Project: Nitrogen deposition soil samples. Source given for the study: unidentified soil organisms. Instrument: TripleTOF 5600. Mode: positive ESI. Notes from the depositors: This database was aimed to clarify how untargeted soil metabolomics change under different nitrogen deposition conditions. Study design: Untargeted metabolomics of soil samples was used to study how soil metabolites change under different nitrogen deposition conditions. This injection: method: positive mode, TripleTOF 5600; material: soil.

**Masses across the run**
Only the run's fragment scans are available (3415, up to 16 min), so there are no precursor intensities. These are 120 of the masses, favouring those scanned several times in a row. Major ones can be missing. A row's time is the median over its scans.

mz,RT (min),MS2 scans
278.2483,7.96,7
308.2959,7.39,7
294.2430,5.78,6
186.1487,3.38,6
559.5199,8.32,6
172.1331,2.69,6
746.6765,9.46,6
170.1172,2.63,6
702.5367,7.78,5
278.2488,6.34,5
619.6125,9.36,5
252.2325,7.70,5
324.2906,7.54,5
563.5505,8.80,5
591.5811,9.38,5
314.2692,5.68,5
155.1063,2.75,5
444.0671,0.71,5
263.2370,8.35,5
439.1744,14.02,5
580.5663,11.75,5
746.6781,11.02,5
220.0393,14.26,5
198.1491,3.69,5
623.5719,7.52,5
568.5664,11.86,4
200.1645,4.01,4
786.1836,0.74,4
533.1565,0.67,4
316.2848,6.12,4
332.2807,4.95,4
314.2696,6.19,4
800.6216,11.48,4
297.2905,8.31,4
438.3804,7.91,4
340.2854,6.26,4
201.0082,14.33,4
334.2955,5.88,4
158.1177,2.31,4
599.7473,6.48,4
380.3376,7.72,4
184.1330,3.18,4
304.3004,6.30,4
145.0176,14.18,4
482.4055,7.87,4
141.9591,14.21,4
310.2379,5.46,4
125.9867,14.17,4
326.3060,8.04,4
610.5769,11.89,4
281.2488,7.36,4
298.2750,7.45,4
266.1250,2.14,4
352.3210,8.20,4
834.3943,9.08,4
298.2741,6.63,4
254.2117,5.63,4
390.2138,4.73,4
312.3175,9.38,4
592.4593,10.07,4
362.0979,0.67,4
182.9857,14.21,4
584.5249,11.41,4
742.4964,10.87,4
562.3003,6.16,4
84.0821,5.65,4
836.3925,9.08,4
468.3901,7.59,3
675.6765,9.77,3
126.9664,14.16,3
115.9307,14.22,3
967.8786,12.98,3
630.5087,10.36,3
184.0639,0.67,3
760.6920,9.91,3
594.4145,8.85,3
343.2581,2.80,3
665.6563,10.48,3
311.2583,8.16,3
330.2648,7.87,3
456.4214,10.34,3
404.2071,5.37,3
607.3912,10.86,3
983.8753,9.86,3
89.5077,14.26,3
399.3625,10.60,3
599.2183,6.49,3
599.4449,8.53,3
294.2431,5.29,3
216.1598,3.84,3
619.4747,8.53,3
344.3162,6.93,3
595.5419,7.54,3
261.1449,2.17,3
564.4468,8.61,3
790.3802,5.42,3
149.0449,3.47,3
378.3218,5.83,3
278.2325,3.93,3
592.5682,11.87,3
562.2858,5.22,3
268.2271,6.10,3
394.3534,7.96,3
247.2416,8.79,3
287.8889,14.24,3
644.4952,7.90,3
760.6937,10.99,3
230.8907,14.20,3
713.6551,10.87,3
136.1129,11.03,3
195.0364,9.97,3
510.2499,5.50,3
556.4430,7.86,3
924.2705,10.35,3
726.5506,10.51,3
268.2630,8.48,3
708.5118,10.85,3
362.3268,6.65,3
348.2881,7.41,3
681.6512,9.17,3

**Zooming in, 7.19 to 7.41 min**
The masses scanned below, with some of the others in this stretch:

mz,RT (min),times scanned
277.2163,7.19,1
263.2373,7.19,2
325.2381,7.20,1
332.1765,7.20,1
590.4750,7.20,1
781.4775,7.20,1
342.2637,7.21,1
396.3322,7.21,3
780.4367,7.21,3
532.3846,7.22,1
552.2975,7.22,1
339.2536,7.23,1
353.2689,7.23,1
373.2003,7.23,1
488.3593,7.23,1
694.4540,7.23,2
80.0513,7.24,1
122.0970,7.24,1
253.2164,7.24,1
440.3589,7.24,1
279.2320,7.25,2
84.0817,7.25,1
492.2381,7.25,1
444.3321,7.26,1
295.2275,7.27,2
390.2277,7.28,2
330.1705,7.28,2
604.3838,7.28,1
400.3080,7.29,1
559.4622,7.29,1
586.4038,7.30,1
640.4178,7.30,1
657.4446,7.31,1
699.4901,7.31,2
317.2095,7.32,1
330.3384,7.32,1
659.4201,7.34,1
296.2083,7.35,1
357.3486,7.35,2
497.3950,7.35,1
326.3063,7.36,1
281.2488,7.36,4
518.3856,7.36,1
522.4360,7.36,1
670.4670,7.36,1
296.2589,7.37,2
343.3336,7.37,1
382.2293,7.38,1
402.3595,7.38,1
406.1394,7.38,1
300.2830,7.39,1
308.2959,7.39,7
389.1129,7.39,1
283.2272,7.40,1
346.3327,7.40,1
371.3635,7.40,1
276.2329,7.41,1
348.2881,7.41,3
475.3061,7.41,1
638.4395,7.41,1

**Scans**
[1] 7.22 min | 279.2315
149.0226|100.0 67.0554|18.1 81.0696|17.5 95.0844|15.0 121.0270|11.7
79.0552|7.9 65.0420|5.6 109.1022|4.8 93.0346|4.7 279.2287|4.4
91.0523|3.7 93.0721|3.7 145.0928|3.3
Ion formula C18H31O2+; adduct and structure open. Much of the strong signal is not assigned to this ion.

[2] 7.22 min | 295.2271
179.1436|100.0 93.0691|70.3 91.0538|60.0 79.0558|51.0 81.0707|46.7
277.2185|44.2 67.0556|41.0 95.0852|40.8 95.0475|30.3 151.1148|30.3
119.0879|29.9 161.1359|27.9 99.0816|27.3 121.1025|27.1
Likely formula C18H30O3 ([M+H]+, ion C18H31O3+).
Assigned peaks:
- 277.2185: C18H29O2+ (loss of H2O)
- 179.1436: C12H19O+
- 121.1025: C9H13+
- 99.0816: C6H11O+
- 95.0852: C7H11+
- 93.0691: C7H9+
- 91.0538: C7H7+
- 81.0707: C6H9+
- 79.0558: C6H7+
- 67.0556: C5H7+

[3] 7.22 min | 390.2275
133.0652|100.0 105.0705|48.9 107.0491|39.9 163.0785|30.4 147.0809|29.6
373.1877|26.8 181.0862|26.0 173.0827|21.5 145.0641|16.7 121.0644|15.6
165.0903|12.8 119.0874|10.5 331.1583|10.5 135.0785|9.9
Ion formula C22H32NO5+; adduct and structure open.
Assigned peaks:
- 181.0862: C10H13O3+
- 173.0827: C8H13O4+
- 165.0903: C10H13O2+
- 147.0809: C10H11O+
- 145.0641: C10H9O+
- 133.0652: C9H9O+
- 121.0644: C8H9O+
- 119.0874: C9H11+
- 107.0491: C7H7O+
- 105.0705: C8H9+

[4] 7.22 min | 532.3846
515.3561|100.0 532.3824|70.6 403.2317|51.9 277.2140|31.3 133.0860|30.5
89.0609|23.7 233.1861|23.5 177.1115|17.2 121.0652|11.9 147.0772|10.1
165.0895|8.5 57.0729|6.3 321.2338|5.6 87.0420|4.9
Likely CC(C)(C)CC(C)(C)c1ccc(OCCOCCOCCOCCOCCOCCOCCO)cc1 (C28H50O8, [M+NH4]+).
Assigned peaks:
- 532.3824: precursor
- 515.3561: C28H51O8+ (loss of NH3)
- 403.2317: C20H35O8+ (piece *c1ccc(OCCOCCOCCOCCOCCOCCOCCO)cc1)
- 121.0652: C8H9O+
Possible structures for C28H50O8 [M+NH4]+ (probability):
- 0.77 CC(C)(C)CC(C)(C)c1ccc(OCCOCCOCCOCCOCCOCCOCCO)cc1
- 0.23 other

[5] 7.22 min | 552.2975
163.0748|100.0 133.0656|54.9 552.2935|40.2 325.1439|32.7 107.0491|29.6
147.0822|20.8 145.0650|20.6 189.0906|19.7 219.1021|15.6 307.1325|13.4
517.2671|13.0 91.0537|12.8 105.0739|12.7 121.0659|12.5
Ion formula probably C32H42NO7+.
Assigned peaks:
- 552.2935: precursor
- 325.1439: C20H21O4+
- 307.1325: C20H19O3+
- 219.1021: C13H15O3+
- 189.0906: C12H13O2+
- 163.0748: C10H11O2+
- 147.0822: C10H11O+
- 145.0650: C10H9O+
- 133.0656: C9H9O+
- 121.0659: C8H9O+
- 107.0491: C7H7O+
- 91.0537: C7H7+

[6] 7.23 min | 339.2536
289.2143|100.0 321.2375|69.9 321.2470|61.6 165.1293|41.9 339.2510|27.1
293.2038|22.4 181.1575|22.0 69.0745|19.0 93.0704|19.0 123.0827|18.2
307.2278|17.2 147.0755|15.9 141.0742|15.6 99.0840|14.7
Likely formula C20H34O4 ([M+H]+, ion C20H35O4+).

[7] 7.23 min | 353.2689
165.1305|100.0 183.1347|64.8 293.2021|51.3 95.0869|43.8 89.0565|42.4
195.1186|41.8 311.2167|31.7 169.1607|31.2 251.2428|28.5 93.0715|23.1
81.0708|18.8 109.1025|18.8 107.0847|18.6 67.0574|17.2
Ion formula C21H37O4+; adduct and structure open. A better scan would help confirm this. Much of the strong signal is not assigned to this ion.

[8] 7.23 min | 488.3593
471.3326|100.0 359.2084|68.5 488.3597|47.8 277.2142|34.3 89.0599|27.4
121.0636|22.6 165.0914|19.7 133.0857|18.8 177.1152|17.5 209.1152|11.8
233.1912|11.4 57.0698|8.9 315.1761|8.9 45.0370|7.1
Likely CC(C)(C)CC(C)(C)c1ccc(OCCOCCOCCOCCOCCOCCO)cc1 (C26H46O7, [M+NH4]+). Class: Benzene and substituted derivatives.
Assigned peaks:
- 488.3597: precursor
- 471.3326: C26H47O7+ (loss of NH3)
- 359.2084: C18H31O7+ (piece *c1ccc(OCCOCCOCCOCCOCCOCCO)cc1)
- 233.1912: C16H25O+ (piece *CCOc1ccc(C(C)(C)CC(C)(C)C)cc1)
- 165.0914: C10H13O2+
- 57.0698: C4H9+ (piece *C(C)(C)C)
Possible structures for C26H46O7 [M+NH4]+ (probability):
- 0.77 CC(C)(C)CC(C)(C)c1ccc(OCCOCCOCCOCCOCCOCCO)cc1
- 0.23 other

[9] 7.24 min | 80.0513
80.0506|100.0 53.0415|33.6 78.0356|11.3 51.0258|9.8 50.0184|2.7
Ion formula C5H6N+; adduct and structure open.

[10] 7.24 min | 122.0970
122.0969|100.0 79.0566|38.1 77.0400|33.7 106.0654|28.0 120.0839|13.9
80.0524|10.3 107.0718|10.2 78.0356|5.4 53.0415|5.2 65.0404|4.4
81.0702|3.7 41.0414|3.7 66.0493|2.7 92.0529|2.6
Ion formula C8H12N+; adduct and structure open. A better scan would help confirm this.

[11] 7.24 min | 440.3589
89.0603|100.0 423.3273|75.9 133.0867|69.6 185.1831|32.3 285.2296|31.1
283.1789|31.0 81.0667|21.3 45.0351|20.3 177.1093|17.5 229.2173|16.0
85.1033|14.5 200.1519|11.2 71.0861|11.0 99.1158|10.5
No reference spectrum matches. No formula scored well. Low-mass fragments fit 99.1158 C7H15+, 89.0603 C4H9O2+, 71.0861 C5H11+, 45.0351 C2H5O+. Often a marker: 89.0603 (polyethylene glycol unit); isomers are possible.

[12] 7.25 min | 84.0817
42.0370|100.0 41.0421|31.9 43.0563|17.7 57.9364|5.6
Ion formula probably C5H10N+. Possibly formed in the source. Much of the strong signal is not assigned to this ion.

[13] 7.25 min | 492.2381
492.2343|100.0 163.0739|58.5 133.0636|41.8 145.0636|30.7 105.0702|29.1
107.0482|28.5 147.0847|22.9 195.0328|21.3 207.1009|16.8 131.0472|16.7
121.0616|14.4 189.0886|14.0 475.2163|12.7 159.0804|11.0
Ion formula C29H34NO6+; adduct and structure open. A better scan would help confirm this.

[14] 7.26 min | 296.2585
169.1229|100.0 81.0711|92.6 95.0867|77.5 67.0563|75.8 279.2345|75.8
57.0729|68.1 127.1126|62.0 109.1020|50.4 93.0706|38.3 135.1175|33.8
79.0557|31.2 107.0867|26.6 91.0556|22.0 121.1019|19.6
Ion formula C18H34NO2+; adduct and structure open.
Assigned peaks:
- 279.2345: C18H31O2+ (loss of NH3)
- 169.1229: C10H17O2+
- 135.1175: C10H15+
- 127.1126: C8H15O+
- 121.1019: C9H13+
- 109.1020: C8H13+
- 107.0867: C8H11+
- 95.0867: C7H11+
- 93.0706: C7H9+
- 91.0556: C7H7+
- 81.0711: C6H9+
- 79.0557: C6H7+

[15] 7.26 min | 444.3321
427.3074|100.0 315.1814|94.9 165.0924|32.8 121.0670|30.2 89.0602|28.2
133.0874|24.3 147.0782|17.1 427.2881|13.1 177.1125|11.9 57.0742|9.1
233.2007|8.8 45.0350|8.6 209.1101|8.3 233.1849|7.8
Likely CC(C)(C)CC(C)(C)c1ccc(OCCOCCOCCOCCOCCO)cc1 (C24H42O6, [M+NH4]+).
Assigned peaks:
- 427.3074: C24H43O6+ (loss of NH3)
- 315.1814: C16H27O6+ (piece *c1ccc(OCCOCCOCCOCCOCCO)cc1)
- 165.0924: C10H13O2+
- 45.0350: C2H5O+
Possible structures for C24H42O6 [M+NH4]+ (probability):
- 0.72 CC(C)(C)CC(C)(C)c1ccc(OCCOCCOCCOCCOCCO)cc1
- 0.05 CCCCCC(C)(C)c1ccc(OCCOCCOCCOCCOCCO)cc1
- 0.23 other

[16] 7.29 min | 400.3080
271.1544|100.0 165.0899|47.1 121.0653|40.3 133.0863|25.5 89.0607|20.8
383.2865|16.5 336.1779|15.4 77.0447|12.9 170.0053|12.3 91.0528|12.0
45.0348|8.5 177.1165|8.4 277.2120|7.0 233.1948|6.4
[M+NH4]+ of C22H38O5; best candidate, uncertain: Triton X-45(n=4), CC(C)(C)CC(C)(C)c1ccc(OCCOCCOCCOCCO)cc1. A better scan would help confirm this.
Assigned peaks:
- 271.1544: C14H23O5+
- 121.0653: C8H9O+
- 45.0348: C2H5O+
Possible structures for C22H38O5 [M+NH4]+ (probability):
- 0.52 Triton X-45(n=4), CC(C)(C)CC(C)(C)c1ccc(OCCOCCOCCOCCO)cc1
- 0.48 other

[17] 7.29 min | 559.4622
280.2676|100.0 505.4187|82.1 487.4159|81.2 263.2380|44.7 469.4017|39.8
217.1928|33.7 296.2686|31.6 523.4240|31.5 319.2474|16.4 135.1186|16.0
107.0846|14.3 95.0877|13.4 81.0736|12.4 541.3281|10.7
Ion formula probably C32H63O7+. A better scan would help confirm this.

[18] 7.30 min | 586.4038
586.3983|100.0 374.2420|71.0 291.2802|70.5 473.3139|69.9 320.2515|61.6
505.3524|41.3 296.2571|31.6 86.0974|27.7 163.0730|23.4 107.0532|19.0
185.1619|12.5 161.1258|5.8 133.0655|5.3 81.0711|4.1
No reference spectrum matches. No formula scored well. Low-mass fragments fit 86.0974 C5H12N+, 81.0711 C6H9+. Often a marker: 86.0974 (leucine or isoleucine immonium); isomers are possible.

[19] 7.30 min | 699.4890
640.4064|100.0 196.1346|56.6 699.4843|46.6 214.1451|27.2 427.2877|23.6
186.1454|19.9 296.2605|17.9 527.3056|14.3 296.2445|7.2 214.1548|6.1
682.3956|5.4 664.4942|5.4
Ion formula C36H67N4O9+; adduct and structure open. A better scan would help confirm this.
Assigned peaks:
- 699.4843: precursor
- 527.3056: C25H43N4O8+
- 427.2877: C20H43O9+
- 296.2605: C18H34NO2+
- 214.1548: C10H20N3O2+
- 214.1451: C11H20NO3+
- 196.1346: C11H18NO2+

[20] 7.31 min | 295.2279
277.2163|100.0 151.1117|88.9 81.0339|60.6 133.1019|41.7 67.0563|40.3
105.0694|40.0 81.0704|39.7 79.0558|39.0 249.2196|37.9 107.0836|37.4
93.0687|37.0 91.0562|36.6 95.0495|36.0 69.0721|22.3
Ion formula C18H31O3+; adduct and structure open. A better scan would help confirm this.
Assigned peaks:
- 277.2163: C18H29O2+ (loss of H2O)
- 151.1117: C10H15O+
- 133.1019: C10H13+
- 105.0694: C8H9+
- 95.0495: C6H7O+
- 93.0687: C7H9+
- 81.0704: C6H9+
- 81.0339: C5H5O+
- 79.0558: C6H7+

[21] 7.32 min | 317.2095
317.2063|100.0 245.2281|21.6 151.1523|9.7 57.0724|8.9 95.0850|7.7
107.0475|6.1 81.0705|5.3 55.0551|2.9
Elutes with scan 2, and the two masses fit one molecule, C18H30O3, as [M+H]+ there and [M+Na]+ here. Without that clue: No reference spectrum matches. No formula scored well. Low-mass fragments fit 81.0705 C6H9+, 55.0551 C4H7+.

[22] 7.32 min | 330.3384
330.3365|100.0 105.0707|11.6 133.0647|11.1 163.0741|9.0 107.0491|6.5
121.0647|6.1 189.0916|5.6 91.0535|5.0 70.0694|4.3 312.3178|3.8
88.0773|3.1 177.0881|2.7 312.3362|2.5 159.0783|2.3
Ion formula probably C20H44NO2+.

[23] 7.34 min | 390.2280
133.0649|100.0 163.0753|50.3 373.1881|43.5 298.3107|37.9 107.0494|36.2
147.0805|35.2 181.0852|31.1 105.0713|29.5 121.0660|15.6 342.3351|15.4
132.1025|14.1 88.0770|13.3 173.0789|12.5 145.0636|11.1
Ion formula C22H32NO5+; adduct and structure open.
Assigned peaks:
- 181.0852: C10H13O3+
- 163.0753: C10H11O2+
- 147.0805: C10H11O+
- 133.0649: C9H9O+
- 121.0660: C8H9O+
- 107.0494: C7H7O+
- 105.0713: C8H9+

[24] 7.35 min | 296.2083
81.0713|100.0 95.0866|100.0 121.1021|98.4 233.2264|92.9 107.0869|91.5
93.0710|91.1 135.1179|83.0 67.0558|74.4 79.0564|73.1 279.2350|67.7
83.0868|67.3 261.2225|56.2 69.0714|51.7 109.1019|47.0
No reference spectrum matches. Ranked ion formulas (unconfirmed): C13H30NO6+, score 0.20. Low-mass fragments fit 135.1179 C10H15+, 121.1021 C9H13+, 109.1019 C8H13+, 107.0869 C8H11+, 95.0866 C7H11+, 93.0710 C7H9+, 83.0868 C6H11+, 81.0713 C6H9+, 69.0714 C5H9+, 67.0558 C5H7+.

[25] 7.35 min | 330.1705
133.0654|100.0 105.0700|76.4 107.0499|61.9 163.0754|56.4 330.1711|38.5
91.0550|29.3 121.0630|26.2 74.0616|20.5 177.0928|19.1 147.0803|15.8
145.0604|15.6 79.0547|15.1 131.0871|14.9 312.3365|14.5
Ion formula C19H24NO4+; adduct and structure open.
Assigned peaks:
- 330.1711: precursor
- 177.0928: C11H13O2+
- 163.0754: C10H11O2+
- 147.0803: C10H11O+
- 133.0654: C9H9O+
- 131.0871: C10H11+
- 107.0499: C7H7O+
- 105.0700: C8H9+
- 91.0550: C7H7+
- 79.0547: C6H7+

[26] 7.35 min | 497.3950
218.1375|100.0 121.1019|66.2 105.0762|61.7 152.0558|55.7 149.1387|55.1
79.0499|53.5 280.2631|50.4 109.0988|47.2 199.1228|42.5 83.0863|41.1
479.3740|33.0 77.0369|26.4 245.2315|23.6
Ion formula probably C28H53N2O5+.
Assigned peaks:
- 280.2631: C18H34NO+
- 218.1375: C10H20NO4+
- 199.1228: C13H15N2+
- 152.0558: C4H10NO5+
- 121.1019: C9H13+
- 83.0863: C6H11+

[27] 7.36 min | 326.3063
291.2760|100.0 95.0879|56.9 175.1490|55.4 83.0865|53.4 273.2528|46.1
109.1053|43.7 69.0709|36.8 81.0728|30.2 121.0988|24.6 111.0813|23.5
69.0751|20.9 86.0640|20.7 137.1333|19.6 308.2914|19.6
Ion formula probably C20H40NO2+. Much of the strong signal is not assigned to this ion.

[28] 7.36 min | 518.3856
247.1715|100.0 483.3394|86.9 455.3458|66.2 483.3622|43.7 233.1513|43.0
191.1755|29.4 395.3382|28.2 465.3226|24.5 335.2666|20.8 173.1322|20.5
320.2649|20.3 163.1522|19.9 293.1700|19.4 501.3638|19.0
Ion formula probably C31H52NO5+.

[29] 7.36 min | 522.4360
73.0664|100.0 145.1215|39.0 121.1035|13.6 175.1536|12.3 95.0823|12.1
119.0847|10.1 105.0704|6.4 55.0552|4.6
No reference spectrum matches. Ranked ion formulas (unconfirmed): C32H60NO2S+, score 0.60. Assuming C32H60NO2S+: fragment formulas: 175.1536 C10H23S+, 145.1215 C8H17O2+, 119.0847 C9H11+, 105.0704 C8H9+, 73.0664 C4H9O+, 55.0552 C4H7+.

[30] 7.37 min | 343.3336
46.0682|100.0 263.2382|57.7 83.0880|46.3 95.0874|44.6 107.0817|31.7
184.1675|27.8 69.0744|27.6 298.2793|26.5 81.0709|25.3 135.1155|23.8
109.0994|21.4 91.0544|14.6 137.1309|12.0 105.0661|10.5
Ion formula probably C20H43N2O2+. Another ion of the same compound would help confirm this. Much of the strong signal is not assigned to this ion.

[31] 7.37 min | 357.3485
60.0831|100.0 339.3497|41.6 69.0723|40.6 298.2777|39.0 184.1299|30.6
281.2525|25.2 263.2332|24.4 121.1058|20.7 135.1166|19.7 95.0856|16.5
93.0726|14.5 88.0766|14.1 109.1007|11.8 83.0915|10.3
Ion formula probably C21H45N2O2+. A better scan would help confirm this.

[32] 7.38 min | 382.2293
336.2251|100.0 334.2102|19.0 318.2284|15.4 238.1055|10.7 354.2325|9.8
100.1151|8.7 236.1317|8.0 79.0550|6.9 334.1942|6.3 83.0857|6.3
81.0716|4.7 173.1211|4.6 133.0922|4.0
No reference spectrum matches. No formula scored well. Precursor loses CH2O2 to 336.2251. Low-mass fragments fit 83.0857 C6H11+, 79.0550 C6H7+.

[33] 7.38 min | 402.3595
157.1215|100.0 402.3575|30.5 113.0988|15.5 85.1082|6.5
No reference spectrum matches. Ranked ion formulas (unconfirmed): C23H48NO4+, score 0.53.

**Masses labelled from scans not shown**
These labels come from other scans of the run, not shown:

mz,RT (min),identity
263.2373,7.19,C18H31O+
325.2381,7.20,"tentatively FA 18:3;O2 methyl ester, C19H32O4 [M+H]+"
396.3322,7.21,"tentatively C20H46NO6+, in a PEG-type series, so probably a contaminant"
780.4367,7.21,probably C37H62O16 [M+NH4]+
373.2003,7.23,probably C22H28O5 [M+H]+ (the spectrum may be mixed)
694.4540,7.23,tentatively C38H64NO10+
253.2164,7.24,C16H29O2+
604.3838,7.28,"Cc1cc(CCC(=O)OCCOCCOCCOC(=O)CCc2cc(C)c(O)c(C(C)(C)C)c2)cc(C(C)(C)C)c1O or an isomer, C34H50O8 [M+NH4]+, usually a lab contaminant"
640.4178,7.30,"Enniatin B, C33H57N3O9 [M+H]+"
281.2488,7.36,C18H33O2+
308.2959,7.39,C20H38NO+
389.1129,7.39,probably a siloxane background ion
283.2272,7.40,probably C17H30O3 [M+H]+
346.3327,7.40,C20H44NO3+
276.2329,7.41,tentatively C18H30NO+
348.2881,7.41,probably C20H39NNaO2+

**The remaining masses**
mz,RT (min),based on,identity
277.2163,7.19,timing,probably [M+H-H2O]+ of the molecule that gives 295.2275 (C18H30O3)
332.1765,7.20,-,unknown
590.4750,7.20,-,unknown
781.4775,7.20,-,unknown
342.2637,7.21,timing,probably [M+NH4]+ of the molecule that gives 325.2381 (tentatively FA 18:3;O2 methyl ester)
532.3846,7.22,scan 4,"likely CC(C)(C)CC(C)(C)c1ccc(OCCOCCOCCOCCOCCOCCOCCO)cc1, C28H50O8 [M+NH4]+, usually a lab contaminant"
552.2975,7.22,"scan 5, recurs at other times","tentatively C32H42NO7+ (perhaps background, or a peak's tail)"
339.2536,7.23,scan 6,probably C20H34O4 [M+H]+
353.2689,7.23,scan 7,probably C21H37O4+ (the spectrum may be mixed)
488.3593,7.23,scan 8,"likely CC(C)(C)CC(C)(C)c1ccc(OCCOCCOCCOCCOCCOCCO)cc1, C26H46O7 [M+NH4]+, usually a lab contaminant"
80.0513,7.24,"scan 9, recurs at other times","probably C5H6N+ (perhaps background, or a peak's tail)"
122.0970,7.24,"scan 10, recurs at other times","probably C8H12N+ (perhaps background, or a peak's tail)"
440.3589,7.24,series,"likely an ethoxylated polymer, in a series with steps of C2H4O"
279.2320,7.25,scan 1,probably C18H31O2+ (the spectrum may be mixed)
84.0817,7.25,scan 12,tentatively C5H10N+ (the spectrum may be mixed)
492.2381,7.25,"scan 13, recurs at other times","probably C29H34NO6+ (perhaps background, or a peak's tail)"
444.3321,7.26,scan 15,"likely CC(C)(C)CC(C)(C)c1ccc(OCCOCCOCCOCCOCCO)cc1, C24H42O6 [M+NH4]+, usually a lab contaminant"
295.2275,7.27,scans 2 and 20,probably C18H30O3 [M+H]+
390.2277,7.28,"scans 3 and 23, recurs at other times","C22H32NO5+ (perhaps background, or a peak's tail)"
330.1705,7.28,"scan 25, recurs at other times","C19H24NO4+ (perhaps background, or a peak's tail)"
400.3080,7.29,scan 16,"tentatively Triton X-45(n=4), C22H38O5 [M+NH4]+, usually a lab contaminant"
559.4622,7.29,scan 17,tentatively C32H63O7+
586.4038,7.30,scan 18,unknown
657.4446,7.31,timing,probably [M+NH4]+ of the molecule that gives 640.4178 (Enniatin B)
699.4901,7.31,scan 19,probably C36H67N4O9+
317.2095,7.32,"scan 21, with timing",probably [M+Na]+ of the molecule that gives 295.2275 (C18H30O3)
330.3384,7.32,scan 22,tentatively C20H44NO2+
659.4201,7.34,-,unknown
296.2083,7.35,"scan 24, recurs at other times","unknown (perhaps background, or a peak's tail)"
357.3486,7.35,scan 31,tentatively C21H45N2O2+
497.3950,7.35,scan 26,tentatively C28H53N2O5+
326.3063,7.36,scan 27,tentatively C20H40NO2+ (the spectrum may be mixed)
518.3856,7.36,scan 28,tentatively C31H52NO5+
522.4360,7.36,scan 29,unknown
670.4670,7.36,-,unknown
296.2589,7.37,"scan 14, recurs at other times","C18H34NO2+ (perhaps background, or a peak's tail)"
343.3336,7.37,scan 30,tentatively C20H43N2O2+ (the spectrum may be mixed)
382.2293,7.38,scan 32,unknown
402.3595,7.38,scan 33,unknown
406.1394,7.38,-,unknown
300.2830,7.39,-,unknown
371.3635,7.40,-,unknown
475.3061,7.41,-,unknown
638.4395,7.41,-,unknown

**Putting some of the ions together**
- At 7.20 min, 2 masses probably come from one molecule, tentatively FA 18:3;O2 methyl ester (C19H32O4): 325.2381 [M+H]+ and 342.2637 [M+NH4]+.
- At 7.27 min, 3 masses probably come from one molecule, C18H30O3: 295.2275 [M+H]+, 317.2095 [M+Na]+ and 277.2163 [M+H-H2O]+.
- At 7.30 min, 2 masses probably come from one molecule, Enniatin B (C33H57N3O9): 640.4178 [M+H]+ and 657.4446 [M+NH4]+.